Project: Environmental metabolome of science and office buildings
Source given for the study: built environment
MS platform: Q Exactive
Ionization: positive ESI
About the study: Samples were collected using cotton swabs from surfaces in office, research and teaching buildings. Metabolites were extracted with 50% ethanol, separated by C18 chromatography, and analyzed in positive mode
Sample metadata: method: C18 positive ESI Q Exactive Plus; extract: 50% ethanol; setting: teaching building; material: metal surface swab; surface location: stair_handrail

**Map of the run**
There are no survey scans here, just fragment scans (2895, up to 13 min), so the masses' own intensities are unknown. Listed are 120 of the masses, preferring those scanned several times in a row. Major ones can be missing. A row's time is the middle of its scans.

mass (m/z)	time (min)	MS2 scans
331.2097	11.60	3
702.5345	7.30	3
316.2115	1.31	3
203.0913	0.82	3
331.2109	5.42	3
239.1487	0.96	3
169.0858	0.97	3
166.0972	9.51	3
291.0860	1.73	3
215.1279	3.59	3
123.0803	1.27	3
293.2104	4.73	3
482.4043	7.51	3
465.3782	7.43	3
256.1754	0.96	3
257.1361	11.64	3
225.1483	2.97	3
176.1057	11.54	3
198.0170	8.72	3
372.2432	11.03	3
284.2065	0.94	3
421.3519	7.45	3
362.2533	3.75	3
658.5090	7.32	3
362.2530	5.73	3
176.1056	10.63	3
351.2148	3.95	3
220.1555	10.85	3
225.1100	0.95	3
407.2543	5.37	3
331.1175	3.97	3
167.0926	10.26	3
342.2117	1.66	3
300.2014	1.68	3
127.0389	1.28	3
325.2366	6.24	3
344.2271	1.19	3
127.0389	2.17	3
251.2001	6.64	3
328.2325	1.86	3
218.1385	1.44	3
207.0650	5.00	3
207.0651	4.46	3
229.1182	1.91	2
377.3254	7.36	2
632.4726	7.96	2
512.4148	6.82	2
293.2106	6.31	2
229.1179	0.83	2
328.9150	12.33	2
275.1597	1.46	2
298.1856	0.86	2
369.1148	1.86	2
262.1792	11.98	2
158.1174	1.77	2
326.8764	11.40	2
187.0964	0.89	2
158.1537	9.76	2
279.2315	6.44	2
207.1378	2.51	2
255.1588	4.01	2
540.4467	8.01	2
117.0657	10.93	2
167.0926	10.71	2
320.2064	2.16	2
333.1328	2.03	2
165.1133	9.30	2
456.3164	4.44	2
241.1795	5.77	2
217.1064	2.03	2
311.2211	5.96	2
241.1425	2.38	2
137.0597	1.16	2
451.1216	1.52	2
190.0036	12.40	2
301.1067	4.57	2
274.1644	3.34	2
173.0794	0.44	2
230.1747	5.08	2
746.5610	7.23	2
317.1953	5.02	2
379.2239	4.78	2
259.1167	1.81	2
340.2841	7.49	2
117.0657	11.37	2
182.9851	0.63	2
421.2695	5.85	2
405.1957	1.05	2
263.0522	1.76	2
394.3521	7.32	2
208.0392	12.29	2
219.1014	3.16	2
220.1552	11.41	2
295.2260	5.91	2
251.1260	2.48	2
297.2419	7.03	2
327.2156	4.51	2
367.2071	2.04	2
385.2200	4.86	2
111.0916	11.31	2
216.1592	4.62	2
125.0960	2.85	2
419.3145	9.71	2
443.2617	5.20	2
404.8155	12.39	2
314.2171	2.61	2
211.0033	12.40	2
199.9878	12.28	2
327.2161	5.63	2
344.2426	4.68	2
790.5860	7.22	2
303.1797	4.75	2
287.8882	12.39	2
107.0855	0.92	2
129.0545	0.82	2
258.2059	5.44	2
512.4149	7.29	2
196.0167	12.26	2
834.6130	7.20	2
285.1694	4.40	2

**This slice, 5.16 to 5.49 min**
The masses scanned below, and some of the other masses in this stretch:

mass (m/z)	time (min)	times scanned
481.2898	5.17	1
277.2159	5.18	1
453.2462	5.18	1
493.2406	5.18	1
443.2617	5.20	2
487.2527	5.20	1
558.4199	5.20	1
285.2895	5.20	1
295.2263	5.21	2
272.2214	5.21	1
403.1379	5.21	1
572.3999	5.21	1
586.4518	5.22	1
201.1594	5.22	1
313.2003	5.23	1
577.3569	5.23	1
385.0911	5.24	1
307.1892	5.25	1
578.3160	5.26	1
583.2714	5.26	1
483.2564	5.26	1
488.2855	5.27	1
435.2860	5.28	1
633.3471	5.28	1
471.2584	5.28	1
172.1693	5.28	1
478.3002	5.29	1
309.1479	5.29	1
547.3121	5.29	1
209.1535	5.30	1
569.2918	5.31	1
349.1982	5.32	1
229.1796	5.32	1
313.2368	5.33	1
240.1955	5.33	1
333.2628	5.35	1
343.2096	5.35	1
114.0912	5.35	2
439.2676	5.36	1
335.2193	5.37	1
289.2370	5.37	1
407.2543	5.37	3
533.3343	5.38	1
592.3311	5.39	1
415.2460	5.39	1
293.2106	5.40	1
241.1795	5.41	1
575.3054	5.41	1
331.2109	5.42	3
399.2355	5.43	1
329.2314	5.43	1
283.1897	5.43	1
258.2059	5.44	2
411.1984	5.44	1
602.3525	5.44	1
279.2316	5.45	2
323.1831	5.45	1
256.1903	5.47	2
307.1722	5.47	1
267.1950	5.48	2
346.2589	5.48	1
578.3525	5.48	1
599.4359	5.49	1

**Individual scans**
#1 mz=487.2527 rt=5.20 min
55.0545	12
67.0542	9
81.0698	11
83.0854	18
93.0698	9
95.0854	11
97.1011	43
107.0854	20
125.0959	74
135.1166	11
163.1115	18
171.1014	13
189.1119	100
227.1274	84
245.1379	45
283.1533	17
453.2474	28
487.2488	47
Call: Ion formula probably C24H39O10+.
Annotated peaks: 55.0545 C4H7+; 67.0542 C5H7+; 81.0698 C6H9+; 83.0854 C6H11+; 93.0698 C7H9+; 95.0854 C7H11+; 97.1011 C7H13+; 107.0854 C8H11+; 125.0959 C8H13O+; 135.1166 C10H15+; 163.1115 C11H15O+; 171.1014 C9H15O3+; 189.1119 C9H17O4+; 227.1274 C12H19O4+; 245.1379 C12H21O5+; 283.1533 C15H23O5+; 487.2488 C24H39O10+ precursor

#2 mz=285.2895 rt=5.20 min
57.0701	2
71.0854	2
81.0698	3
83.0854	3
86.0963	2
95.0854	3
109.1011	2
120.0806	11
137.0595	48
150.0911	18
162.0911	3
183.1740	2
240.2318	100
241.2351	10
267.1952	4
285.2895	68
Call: [M+H]+ of C17H36N2O; probably N-[3-(Dimethylamino)propyl]dodecanamide, CCCCCCCCCCCC(=O)NCCCN(C)C or a near isomer.
Annotated peaks: 240.2318 C15H30NO+ (loss of C2H7N); 285.2895 C17H37N2O+ precursor

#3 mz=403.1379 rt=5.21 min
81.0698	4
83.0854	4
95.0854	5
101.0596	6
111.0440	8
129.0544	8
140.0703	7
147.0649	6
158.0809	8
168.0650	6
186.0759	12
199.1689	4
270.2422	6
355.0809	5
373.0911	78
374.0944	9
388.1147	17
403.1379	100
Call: C21H23O8+; most likely C21H22O8 as [M+H]+. No structure assigned.
Annotated peaks: 81.0698 C6H9+; 83.0854 C6H11+; 95.0854 C7H11+; 101.0596 C5H9O2+; 111.0440 C6H7O2+; 129.0544 C6H9O3+; 147.0649 C6H11O4+; 355.0809 C19H15O7+; 373.0911 C19H17O8+ (loss of C2H6); 388.1147 C20H20O8+•; 403.1379 C21H23O8+ precursor

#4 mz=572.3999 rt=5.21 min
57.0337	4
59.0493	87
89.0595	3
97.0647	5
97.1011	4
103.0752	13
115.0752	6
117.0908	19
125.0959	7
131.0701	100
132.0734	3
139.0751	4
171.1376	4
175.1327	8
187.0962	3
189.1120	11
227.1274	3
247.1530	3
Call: C27H58NO11+; most likely C27H54O11 as [M+NH4]+. No structure assigned. This scan alone may not settle the call.
Annotated peaks: 57.0337 C3H5O+; 59.0493 C3H7O+; 97.0647 C6H9O+; 103.0752 C5H11O2+; 115.0752 C6H11O2+; 117.0908 C6H13O2+; 125.0959 C8H13O+; 131.0701 C6H11O3+; 171.1376 C10H19O2+; 175.1327 C9H19O3+; 189.1120 C9H17O4+
Candidates for C27H54O11 [M+NH4]+, with the chance of each: CC(O)COC(C)COC(C)COC(C)COC(C)COC(C)COC(C)COC(C)COC(C)C(=O)O (in silico), p=0.08; CC(O)COC(C)COC(C)COC(C)C(=O)OC(C)COC(C)COC(C)COC(C)COC(C)CO, p=0.06; CC(O)COC(C)COC(C)COC(C)COC(C)COC(C)COC(C)COC(C)COCCC(=O)O, p=0.06; other, p=0.80

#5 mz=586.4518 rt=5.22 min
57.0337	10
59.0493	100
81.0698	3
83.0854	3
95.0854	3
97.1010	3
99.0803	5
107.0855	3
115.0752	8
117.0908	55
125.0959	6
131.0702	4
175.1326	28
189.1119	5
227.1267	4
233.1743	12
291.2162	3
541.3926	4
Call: C29H64NO10+; most likely C29H60O10 as [M+NH4]+. No structure assigned. Likely class: Organooxygen compounds.
Annotated peaks: 57.0337 C3H5O+; 59.0493 C3H7O+; 99.0803 C6H11O+; 115.0752 C6H11O2+; 117.0908 C6H13O2+; 125.0959 C8H13O+; 175.1326 C9H19O3+; 189.1119 C9H17O4+; 227.1267 C12H19O4+; 233.1743 C12H25O4+; 541.3926 C27H57O10+ (loss of C2H7N)
Candidates for C29H60O10 [M+NH4]+, with the chance of each: CCOC(C)COC(C)COC(C)COC(C)COC(C)COC(C)COC(C)COC(C)COC(C)CO, p=0.45; CCOCC(C)OCC(C)OCC(C)OCC(C)OCC(C)OCC(C)OCC(C)OCC(C)OCC(C)O, p=0.24; other, p=0.31

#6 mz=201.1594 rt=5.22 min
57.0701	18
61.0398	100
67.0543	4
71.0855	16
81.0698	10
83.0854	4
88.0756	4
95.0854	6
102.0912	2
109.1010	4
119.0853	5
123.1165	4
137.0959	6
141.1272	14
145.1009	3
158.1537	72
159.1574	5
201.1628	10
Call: C10H21N2O2+; most likely C10H20N2O2 as [M+H]+. No structure assigned.
Annotated peaks: 57.0701 C4H9+; 67.0543 C5H7+; 71.0855 C5H11+; 81.0698 C6H9+; 83.0854 C6H11+; 88.0756 C4H10NO+; 95.0854 C7H11+; 109.1010 C8H13+ (loss of C2H8N2O2); 119.0853 C9H11+; 123.1165 C9H15+ (loss of CH6N2O2); 137.0959 C9H13O+; 141.1272 C9H17O+ (loss of CH4N2O); 158.1537 C9H20NO+ (loss of HNCO)
Candidates for C10H20N2O2 [M+H]+, with the chance of each: N-carbamoylnonanamide, CCCCCCCCC(=O)NC(N)=O, p=0.49; other, p=0.51

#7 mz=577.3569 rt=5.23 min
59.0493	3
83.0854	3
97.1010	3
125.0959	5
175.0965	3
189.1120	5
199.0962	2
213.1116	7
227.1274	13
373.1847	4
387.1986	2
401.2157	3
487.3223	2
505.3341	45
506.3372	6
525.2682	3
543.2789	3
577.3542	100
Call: Comes out with scan 4, and together they fit one molecule, C27H54O11, as [M+NH4]+ there and [M+Na]+ here. That would make the ion C27H54NaO11+.
Annotated peaks: 59.0493 C3H7O+; 83.0854 C6H11+; 97.1010 C7H13+; 125.0959 C8H13O+; 175.0965 C8H15O4+; 189.1120 C9H17O4+; 199.0962 C10H15O4+; 213.1116 C11H17O4+; 227.1274 C12H19O4+; 387.1986 C17H32NaO8+; 487.3223 C24H48NaO8+ (loss of C3H6O3); 505.3341 C24H50NaO9+ (loss of C3H4O2); 577.3542 C27H54NaO11+ precursor
Candidates for C27H54O11 [M+Na]+, with the chance of each: CC(O)COC(C)COC(C)COC(C)COC(C)COC(C)COC(C)COC(C)COCCC(=O)O, p=0.16; CC(CO)OCC(C)OCC(C)OCC(C)OCC(C)OCC(C)OCC(C)OCC(C)OCCC(=O)O (in silico), p=0.03; other, p=0.81

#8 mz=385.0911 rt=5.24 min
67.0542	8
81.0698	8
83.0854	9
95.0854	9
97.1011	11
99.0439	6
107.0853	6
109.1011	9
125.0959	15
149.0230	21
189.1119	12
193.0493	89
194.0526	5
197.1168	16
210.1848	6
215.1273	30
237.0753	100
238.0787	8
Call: Ion formula probably C20H17O8+.
Annotated peaks: 67.0542 C5H7+; 81.0698 C6H9+; 99.0439 C5H7O2+; 107.0853 C8H11+; 149.0230 C8H5O3+; 193.0493 C10H9O4+; 237.0753 C12H13O5+

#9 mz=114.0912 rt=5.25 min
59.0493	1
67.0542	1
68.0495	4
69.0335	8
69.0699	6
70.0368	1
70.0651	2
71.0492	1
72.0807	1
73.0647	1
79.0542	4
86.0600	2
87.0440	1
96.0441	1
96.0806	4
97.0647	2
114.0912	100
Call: Composition C6H12NO+; not identified further.
Annotated peaks: 59.0493 C3H7O+ (loss of C3H5N); 67.0542 C5H7+ (loss of CH5NO); 68.0495 C4H6N+ (loss of C2H6O); 69.0335 C4H5O+ (loss of C2H7N); 69.0699 C5H9+ (loss of CH3NO); 70.0651 C4H8N+ (loss of C2H4O); 71.0492 C4H7O+ (loss of C2H5N); 72.0807 C4H10N+ (loss of C2H2O); 73.0647 C4H9O+ (loss of C2H3N); 79.0542 C6H7+ (loss of H2O + NH3); 86.0600 C4H8NO+ (loss of C2H4); 96.0806 C6H10N+ (loss of H2O); 97.0647 C6H9O+ (loss of NH3); 114.0912 C6H12NO+ precursor

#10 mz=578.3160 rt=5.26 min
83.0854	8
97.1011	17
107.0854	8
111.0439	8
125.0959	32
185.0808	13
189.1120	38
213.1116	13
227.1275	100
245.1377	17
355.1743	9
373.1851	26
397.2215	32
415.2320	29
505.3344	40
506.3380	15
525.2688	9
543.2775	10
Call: Ion formula probably C27H48NO12+.
Annotated peaks: 83.0854 C6H11+; 97.1011 C7H13+; 107.0854 C8H11+; 111.0439 C6H7O2+; 125.0959 C8H13O+; 185.0808 C9H13O4+; 189.1120 C9H17O4+; 213.1116 C11H17O4+; 227.1275 C12H19O4+; 245.1377 C12H21O5+; 355.1743 C18H27O7+; 373.1851 C18H29O8+; 397.2215 C21H33O7+; 415.2320 C21H35O8+; 525.2688 C27H41O10+ (loss of 2 H2O + NH3); 543.2775 C27H43O11+ (loss of H2O + NH3)

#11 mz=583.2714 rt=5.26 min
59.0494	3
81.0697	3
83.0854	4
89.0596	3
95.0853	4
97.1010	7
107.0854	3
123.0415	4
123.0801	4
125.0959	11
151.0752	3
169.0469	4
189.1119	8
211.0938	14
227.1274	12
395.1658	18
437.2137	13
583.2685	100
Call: Ion formula probably C27H44NaO12+.
Annotated peaks: 59.0494 C3H7O+; 81.0697 C6H9+; 83.0854 C6H11+; 89.0596 C4H9O2+; 95.0853 C7H11+; 97.1010 C7H13+; 107.0854 C8H11+; 123.0415 C5H8NaO2+; 123.0801 C8H11O+; 125.0959 C8H13O+; 151.0752 C9H11O2+; 169.0469 C6H10NaO4+; 189.1119 C9H17O4+; 211.0938 C9H16NaO4+; 227.1274 C12H19O4+; 395.1658 C18H28NaO8+; 437.2137 C21H34NaO8+; 583.2685 C27H44NaO12+ precursor

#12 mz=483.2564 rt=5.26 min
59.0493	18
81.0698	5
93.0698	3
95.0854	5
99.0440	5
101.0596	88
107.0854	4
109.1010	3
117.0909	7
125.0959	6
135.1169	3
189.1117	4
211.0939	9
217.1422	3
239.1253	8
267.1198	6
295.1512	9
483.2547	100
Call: C23H40NaO9+; most likely C23H40O9 as [M+Na]+. No structure assigned.
Annotated peaks: 59.0493 C3H7O+; 81.0698 C6H9+; 95.0854 C7H11+; 99.0440 C5H7O2+; 101.0596 C5H9O2+; 107.0854 C8H11+; 117.0909 C6H13O2+; 125.0959 C8H13O+; 189.1117 C9H17O4+; 211.0939 C9H16NaO4+; 239.1253 C11H20NaO4+; 267.1198 C12H20NaO5+; 295.1512 C14H24NaO5+; 483.2547 C23H40NaO9+ precursor

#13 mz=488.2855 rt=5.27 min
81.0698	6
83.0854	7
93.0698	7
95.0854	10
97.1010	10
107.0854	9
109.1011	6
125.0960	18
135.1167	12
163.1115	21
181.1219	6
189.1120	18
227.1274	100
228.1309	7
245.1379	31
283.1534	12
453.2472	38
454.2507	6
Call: Ion formula probably C24H42NO9+. This ion alone may not settle the call.
Annotated peaks: 81.0698 C6H9+; 83.0854 C6H11+; 93.0698 C7H9+; 95.0854 C7H11+; 97.1010 C7H13+; 107.0854 C8H11+; 109.1011 C8H13+; 125.0960 C8H13O+; 135.1167 C10H15+; 163.1115 C11H15O+; 181.1219 C11H17O2+; 189.1120 C9H17O4+; 227.1274 C12H19O4+; 245.1379 C12H21O5+; 283.1534 C15H23O5+; 453.2472 C24H37O8+ (loss of H2O + NH3)

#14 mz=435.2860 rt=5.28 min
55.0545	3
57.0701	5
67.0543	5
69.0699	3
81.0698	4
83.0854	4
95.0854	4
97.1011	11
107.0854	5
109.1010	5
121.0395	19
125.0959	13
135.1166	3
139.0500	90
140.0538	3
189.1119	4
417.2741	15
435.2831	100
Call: C24H39N2O5+; most likely C24H38N2O5 as [M+H]+. No structure assigned.
Annotated peaks: 57.0701 C4H9+; 67.0543 C5H7+; 81.0698 C6H9+; 83.0854 C6H11+; 97.1011 C7H13+; 107.0854 C8H11+; 109.1010 C8H13+; 121.0395 C6H5N2O+; 125.0959 C8H13O+; 139.0500 C6H7N2O2+; 189.1119 C9H17O4+; 417.2741 C24H37N2O4+ (loss of H2O); 435.2831 C24H39N2O5+ precursor

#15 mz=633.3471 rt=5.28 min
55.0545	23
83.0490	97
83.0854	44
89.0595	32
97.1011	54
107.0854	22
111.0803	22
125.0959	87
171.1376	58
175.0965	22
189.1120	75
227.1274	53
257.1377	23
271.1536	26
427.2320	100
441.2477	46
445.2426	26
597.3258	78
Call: The ion is best explained as C31H53O13+.
Annotated peaks: 55.0545 C4H7+; 83.0490 C5H7O+; 83.0854 C6H11+; 89.0595 C4H9O2+; 97.1011 C7H13+; 107.0854 C8H11+; 111.0803 C7H11O+; 125.0959 C8H13O+; 171.1376 C10H19O2+; 175.0965 C8H15O4+; 189.1120 C9H17O4+; 227.1274 C12H19O4+; 257.1377 C13H21O5+; 271.1536 C14H23O5+; 427.2320 C22H35O8+; 441.2477 C23H37O8+; 445.2426 C22H37O9+; 597.3258 C31H49O11+ (loss of 2 H2O)

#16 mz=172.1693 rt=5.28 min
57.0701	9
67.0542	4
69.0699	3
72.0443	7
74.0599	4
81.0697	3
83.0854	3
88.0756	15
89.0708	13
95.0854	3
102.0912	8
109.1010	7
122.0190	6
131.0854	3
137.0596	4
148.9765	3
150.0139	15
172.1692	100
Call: Composition C10H22NO+; not identified further.
Annotated peaks: 57.0701 C4H9+; 67.0542 C5H7+; 69.0699 C5H9+; 72.0443 C3H6NO+; 74.0599 C3H8NO+ (loss of C7H14); 81.0697 C6H9+; 83.0854 C6H11+ (loss of C4H11NO); 88.0756 C4H10NO+ (loss of C6H12); 95.0854 C7H11+; 102.0912 C5H12NO+ (loss of C5H10); 109.1010 C8H13+; 172.1692 C10H22NO+ precursor

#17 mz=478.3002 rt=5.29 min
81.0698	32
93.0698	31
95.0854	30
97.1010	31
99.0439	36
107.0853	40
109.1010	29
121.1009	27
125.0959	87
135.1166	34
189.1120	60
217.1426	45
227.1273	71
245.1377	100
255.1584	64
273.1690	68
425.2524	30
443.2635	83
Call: Comes out with scan 12, and the two masses fit one molecule, C23H40O9, as [M+Na]+ there and [M+NH4]+ here. So this ion is probably C23H44NO9+.
Annotated peaks: 81.0698 C6H9+; 93.0698 C7H9+; 95.0854 C7H11+; 97.1010 C7H13+; 99.0439 C5H7O2+; 107.0853 C8H11+; 109.1010 C8H13+; 121.1009 C9H13+; 125.0959 C8H13O+; 135.1166 C10H15+; 189.1120 C9H17O4+; 217.1426 C11H21O4+; 227.1273 C12H19O4+; 245.1377 C12H21O5+; 255.1584 C14H23O4+; 273.1690 C14H25O5+; 425.2524 C23H37O7+ (loss of 2 H2O + NH3); 443.2635 C23H39O8+ (loss of H2O + NH3)

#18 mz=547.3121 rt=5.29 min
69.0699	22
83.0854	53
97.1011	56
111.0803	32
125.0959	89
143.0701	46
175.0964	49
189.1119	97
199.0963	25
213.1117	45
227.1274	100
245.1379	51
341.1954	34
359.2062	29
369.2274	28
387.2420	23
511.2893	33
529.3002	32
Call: Ion formula probably C27H47O11+.
Annotated peaks: 69.0699 C5H9+; 83.0854 C6H11+; 97.1011 C7H13+; 111.0803 C7H11O+; 125.0959 C8H13O+; 143.0701 C7H11O3+; 175.0964 C8H15O4+; 189.1119 C9H17O4+; 199.0963 C10H15O4+; 213.1117 C11H17O4+; 227.1274 C12H19O4+; 245.1379 C12H21O5+; 341.1954 C18H29O6+; 359.2062 C18H31O7+; 369.2274 C20H33O6+; 511.2893 C27H43O9+ (loss of 2 H2O); 529.3002 C27H45O10+ (loss of H2O)

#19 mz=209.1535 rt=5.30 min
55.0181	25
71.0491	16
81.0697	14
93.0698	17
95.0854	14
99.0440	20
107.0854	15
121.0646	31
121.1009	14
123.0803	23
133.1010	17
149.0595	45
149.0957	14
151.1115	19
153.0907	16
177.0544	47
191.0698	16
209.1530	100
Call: C13H21O2+; most likely C13H20O2 as [M+H]+. No structure assigned.
Annotated peaks: 55.0181 C3H3O+; 71.0491 C4H7O+; 81.0697 C6H9+; 93.0698 C7H9+; 95.0854 C7H11+; 99.0440 C5H7O2+; 107.0854 C8H11+; 121.0646 C8H9O+ (loss of C5H12O); 121.1009 C9H13+ (loss of C4H8O2); 123.0803 C8H11O+ (loss of C5H10O); 133.1010 C10H13+ (loss of C3H8O2); 149.0957 C10H13O+ (loss of C3H8O); 151.1115 C10H15O+ (loss of C3H6O); 153.0907 C9H13O2+ (loss of C4H8); 209.1530 C13H21O2+ precursor

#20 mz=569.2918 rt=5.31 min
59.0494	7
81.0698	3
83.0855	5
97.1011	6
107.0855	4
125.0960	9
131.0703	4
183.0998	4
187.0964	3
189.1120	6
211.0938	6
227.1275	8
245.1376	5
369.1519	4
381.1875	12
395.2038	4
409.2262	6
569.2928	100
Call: Ion formula probably C27H46NaO11+.
Annotated peaks: 59.0494 C3H7O+; 81.0698 C6H9+; 83.0855 C6H11+; 97.1011 C7H13+; 107.0855 C8H11+; 125.0960 C8H13O+; 131.0703 C6H11O3+; 183.0998 C8H16NaO3+; 187.0964 C9H15O4+; 189.1120 C9H17O4+; 211.0938 C9H16NaO4+; 227.1275 C12H19O4+; 245.1376 C12H21O5+; 369.1519 C16H26NaO8+; 381.1875 C18H30NaO7+; 395.2038 C19H32NaO7+; 569.2928 C27H46NaO11+ precursor

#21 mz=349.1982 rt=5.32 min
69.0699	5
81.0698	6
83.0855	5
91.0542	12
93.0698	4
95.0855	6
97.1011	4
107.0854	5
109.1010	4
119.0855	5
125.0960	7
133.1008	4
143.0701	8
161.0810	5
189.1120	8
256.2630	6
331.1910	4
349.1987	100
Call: C18H30NaO5+; most likely C18H30O5 as [M+Na]+. No structure assigned. This scan alone may not settle the call.
Annotated peaks: 69.0699 C5H9+; 81.0698 C6H9+; 83.0855 C6H11+; 91.0542 C7H7+; 93.0698 C7H9+; 95.0855 C7H11+; 97.1011 C7H13+; 107.0854 C8H11+; 109.1010 C8H13+; 119.0855 C9H11+; 125.0960 C8H13O+; 133.1008 C10H13+; 143.0701 C7H11O3+; 161.0810 C7H13O4+; 189.1120 C9H17O4+; 349.1987 C18H30NaO5+ precursor

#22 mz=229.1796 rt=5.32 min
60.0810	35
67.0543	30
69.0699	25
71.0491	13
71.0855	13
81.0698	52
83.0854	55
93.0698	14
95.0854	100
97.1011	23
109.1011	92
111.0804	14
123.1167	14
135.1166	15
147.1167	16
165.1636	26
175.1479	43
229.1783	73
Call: C13H25O3+; most likely C13H24O3 as [M+H]+. No structure assigned.
Annotated peaks: 67.0543 C5H7+; 69.0699 C5H9+; 71.0491 C4H7O+; 71.0855 C5H11+; 81.0698 C6H9+; 83.0854 C6H11+; 93.0698 C7H9+; 95.0854 C7H11+; 97.1011 C7H13+; 109.1011 C8H13+; 111.0804 C7H11O+; 123.1167 C9H15+; 135.1166 C10H15+; 147.1167 C11H15+; 165.1636 C12H21+ (loss of CH2O2 + H2O); 175.1479 C13H19+ (loss of 3 H2O); 229.1783 C13H25O3+ precursor
Candidates for C13H24O3 [M+H]+, with the chance of each: 12-keto tridecanoic acid, CC(=O)CCCCCCCCCCC(=O)O, p=0.15; other, p=0.85

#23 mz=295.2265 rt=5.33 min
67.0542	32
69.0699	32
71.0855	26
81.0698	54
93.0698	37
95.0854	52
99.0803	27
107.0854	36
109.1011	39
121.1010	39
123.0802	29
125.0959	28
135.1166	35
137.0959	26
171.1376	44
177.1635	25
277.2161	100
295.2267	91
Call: Composition C18H31O3+; not identified further.
Annotated peaks: 67.0542 C5H7+; 69.0699 C5H9+; 71.0855 C5H11+; 81.0698 C6H9+; 93.0698 C7H9+; 95.0854 C7H11+; 99.0803 C6H11O+; 107.0854 C8H11+; 109.1011 C8H13+; 121.1010 C9H13+; 123.0802 C8H11O+; 125.0959 C8H13O+; 135.1166 C10H15+; 137.0959 C9H13O+; 171.1376 C10H19O2+; 177.1635 C13H21+; 277.2161 C18H29O2+ (loss of H2O); 295.2267 C18H31O3+ precursor

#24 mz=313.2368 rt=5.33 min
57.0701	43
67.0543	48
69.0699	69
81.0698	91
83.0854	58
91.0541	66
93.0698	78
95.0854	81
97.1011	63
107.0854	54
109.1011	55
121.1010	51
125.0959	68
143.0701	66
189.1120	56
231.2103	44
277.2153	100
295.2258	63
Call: Composition C18H33O4+; not identified further.
Annotated peaks: 57.0701 C4H9+; 67.0543 C5H7+; 69.0699 C5H9+; 81.0698 C6H9+; 83.0854 C6H11+; 91.0541 C7H7+; 93.0698 C7H9+; 95.0854 C7H11+; 97.1011 C7H13+; 107.0854 C8H11+; 109.1011 C8H13+; 121.1010 C9H13+; 125.0959 C8H13O+; 143.0701 C7H11O3+; 189.1120 C9H17O4+; 231.2103 C17H27+; 277.2153 C18H29O2+ (loss of 2 H2O); 295.2258 C18H31O3+ (loss of H2O)

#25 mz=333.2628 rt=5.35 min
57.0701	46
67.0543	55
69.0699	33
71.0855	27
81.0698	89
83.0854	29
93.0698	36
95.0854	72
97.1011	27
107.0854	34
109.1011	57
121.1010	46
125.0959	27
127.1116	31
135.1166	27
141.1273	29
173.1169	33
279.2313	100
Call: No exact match. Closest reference: FA 18:1;O2 ([M+H]+ 315.2530), shifted by +18.0106 (+H2O). That gives C18H37O5+. The formula is firmer than the structure.
Annotated peaks: 57.0701 C4H9+; 67.0543 C5H7+; 69.0699 C5H9+; 71.0855 C5H11+; 81.0698 C6H9+; 83.0854 C6H11+; 93.0698 C7H9+; 95.0854 C7H11+; 97.1011 C7H13+; 107.0854 C8H11+; 109.1011 C8H13+; 121.1010 C9H13+; 125.0959 C8H13O+; 127.1116 C8H15O+; 135.1166 C10H15+; 141.1273 C9H17O+; 279.2313 C18H31O2+ (loss of 3 H2O)

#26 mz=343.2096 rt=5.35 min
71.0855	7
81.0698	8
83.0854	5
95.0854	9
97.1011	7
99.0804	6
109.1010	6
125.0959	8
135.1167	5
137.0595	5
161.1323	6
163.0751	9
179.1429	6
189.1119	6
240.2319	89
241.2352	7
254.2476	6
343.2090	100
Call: Fragments with one fitting formula: 161.1323 C12H17+, 135.1167 C10H15+, 125.0959 C8H13O+, 109.1010 C8H13+, 99.0804 C6H11O+, 97.1011 C7H13+, 95.0854 C7H11+, 83.0854 C6H11+, 81.0698 C6H9+, 71.0855 C5H11+.

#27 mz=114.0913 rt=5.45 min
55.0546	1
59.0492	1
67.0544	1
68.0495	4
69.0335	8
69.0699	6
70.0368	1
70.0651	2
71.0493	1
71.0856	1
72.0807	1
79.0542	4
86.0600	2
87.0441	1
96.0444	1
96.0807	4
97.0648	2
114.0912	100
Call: Composition C6H12NO+; not identified further.
Annotated peaks: 55.0546 C4H7+ (loss of C2H5NO); 59.0492 C3H7O+ (loss of C3H5N); 67.0544 C5H7+ (loss of CH5NO); 68.0495 C4H6N+ (loss of C2H6O); 69.0335 C4H5O+ (loss of C2H7N); 69.0699 C5H9+ (loss of CH3NO); 70.0651 C4H8N+ (loss of C2H4O); 71.0493 C4H7O+ (loss of C2H5N); 71.0856 C5H11+ (loss of HNCO); 72.0807 C4H10N+ (loss of C2H2O); 79.0542 C6H7+ (loss of H2O + NH3); 86.0600 C4H8NO+ (loss of C2H4); 96.0807 C6H10N+ (loss of H2O); 97.0648 C6H9O+ (loss of NH3); 114.0912 C6H12NO+ precursor

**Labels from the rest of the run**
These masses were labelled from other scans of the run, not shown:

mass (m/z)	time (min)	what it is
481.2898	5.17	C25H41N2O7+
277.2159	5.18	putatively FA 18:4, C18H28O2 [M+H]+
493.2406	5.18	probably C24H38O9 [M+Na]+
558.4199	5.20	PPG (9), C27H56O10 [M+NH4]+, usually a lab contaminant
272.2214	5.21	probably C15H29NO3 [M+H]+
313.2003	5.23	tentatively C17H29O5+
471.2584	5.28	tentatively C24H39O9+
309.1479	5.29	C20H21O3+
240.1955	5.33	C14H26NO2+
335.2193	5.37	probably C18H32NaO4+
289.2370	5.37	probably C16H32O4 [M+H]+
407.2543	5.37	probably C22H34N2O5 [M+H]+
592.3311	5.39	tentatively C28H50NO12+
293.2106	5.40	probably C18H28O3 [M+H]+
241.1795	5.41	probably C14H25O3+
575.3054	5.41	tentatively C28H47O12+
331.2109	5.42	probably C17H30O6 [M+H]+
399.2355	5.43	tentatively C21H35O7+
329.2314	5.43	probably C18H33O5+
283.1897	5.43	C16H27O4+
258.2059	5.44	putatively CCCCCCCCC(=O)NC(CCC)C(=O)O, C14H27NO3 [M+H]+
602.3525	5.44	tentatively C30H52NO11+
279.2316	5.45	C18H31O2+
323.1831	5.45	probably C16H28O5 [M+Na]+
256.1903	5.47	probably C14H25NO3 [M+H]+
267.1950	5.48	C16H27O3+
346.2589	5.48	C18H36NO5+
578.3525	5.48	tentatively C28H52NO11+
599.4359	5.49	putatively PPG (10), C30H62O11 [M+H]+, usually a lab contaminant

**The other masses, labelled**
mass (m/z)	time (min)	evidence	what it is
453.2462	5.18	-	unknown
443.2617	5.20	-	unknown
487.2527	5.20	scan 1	tentatively C24H39O10+
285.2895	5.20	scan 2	likely N-[3-(Dimethylamino)propyl]dodecanamide or an isomer, C17H36N2O [M+H]+, usually a lab contaminant
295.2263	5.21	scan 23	C18H31O3+
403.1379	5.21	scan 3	probably C21H22O8 [M+H]+
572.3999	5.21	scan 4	probably C27H54O11 [M+NH4]+
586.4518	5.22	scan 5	probably C29H60O10 [M+NH4]+
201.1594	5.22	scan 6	probably C10H20N2O2 [M+H]+
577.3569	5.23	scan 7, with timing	probably [M+Na]+ of the molecule that gives 572.3999 (C27H54O11)
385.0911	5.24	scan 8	tentatively C20H17O8+
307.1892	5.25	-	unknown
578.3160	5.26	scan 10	tentatively C27H48NO12+
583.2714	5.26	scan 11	tentatively C27H44NaO12+
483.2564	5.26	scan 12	probably C23H40O9 [M+Na]+
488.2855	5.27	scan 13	tentatively C24H42NO9+
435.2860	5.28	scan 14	probably C24H38N2O5 [M+H]+
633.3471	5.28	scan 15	C31H53O13+
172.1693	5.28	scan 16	C10H22NO+
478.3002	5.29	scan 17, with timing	probably [M+NH4]+ of the molecule that gives 483.2564 (C23H40O9)
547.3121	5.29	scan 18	tentatively C27H47O11+
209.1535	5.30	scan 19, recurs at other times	probably C13H20O2 [M+H]+ (perhaps background, or a peak's tail)
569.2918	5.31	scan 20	tentatively C27H46NaO11+
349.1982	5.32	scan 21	probably C18H30O5 [M+Na]+
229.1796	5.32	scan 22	probably C13H24O3 [M+H]+
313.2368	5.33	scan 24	C18H33O4+
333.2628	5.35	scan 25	C18H37O5+
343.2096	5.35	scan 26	unknown
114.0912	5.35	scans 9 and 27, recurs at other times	C6H12NO+ (perhaps background, or a peak's tail)
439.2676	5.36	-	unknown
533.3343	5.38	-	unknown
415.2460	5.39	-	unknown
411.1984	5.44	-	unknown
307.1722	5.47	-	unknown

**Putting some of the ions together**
- At 5.21 min, 2 masses probably come from one molecule, C27H54O11: 572.3999 [M+NH4]+ and 577.3569 [M+Na]+.
- At 5.26 min, 2 masses probably come from one molecule, C23H40O9: 483.2564 [M+Na]+ and 478.3002 [M+NH4]+.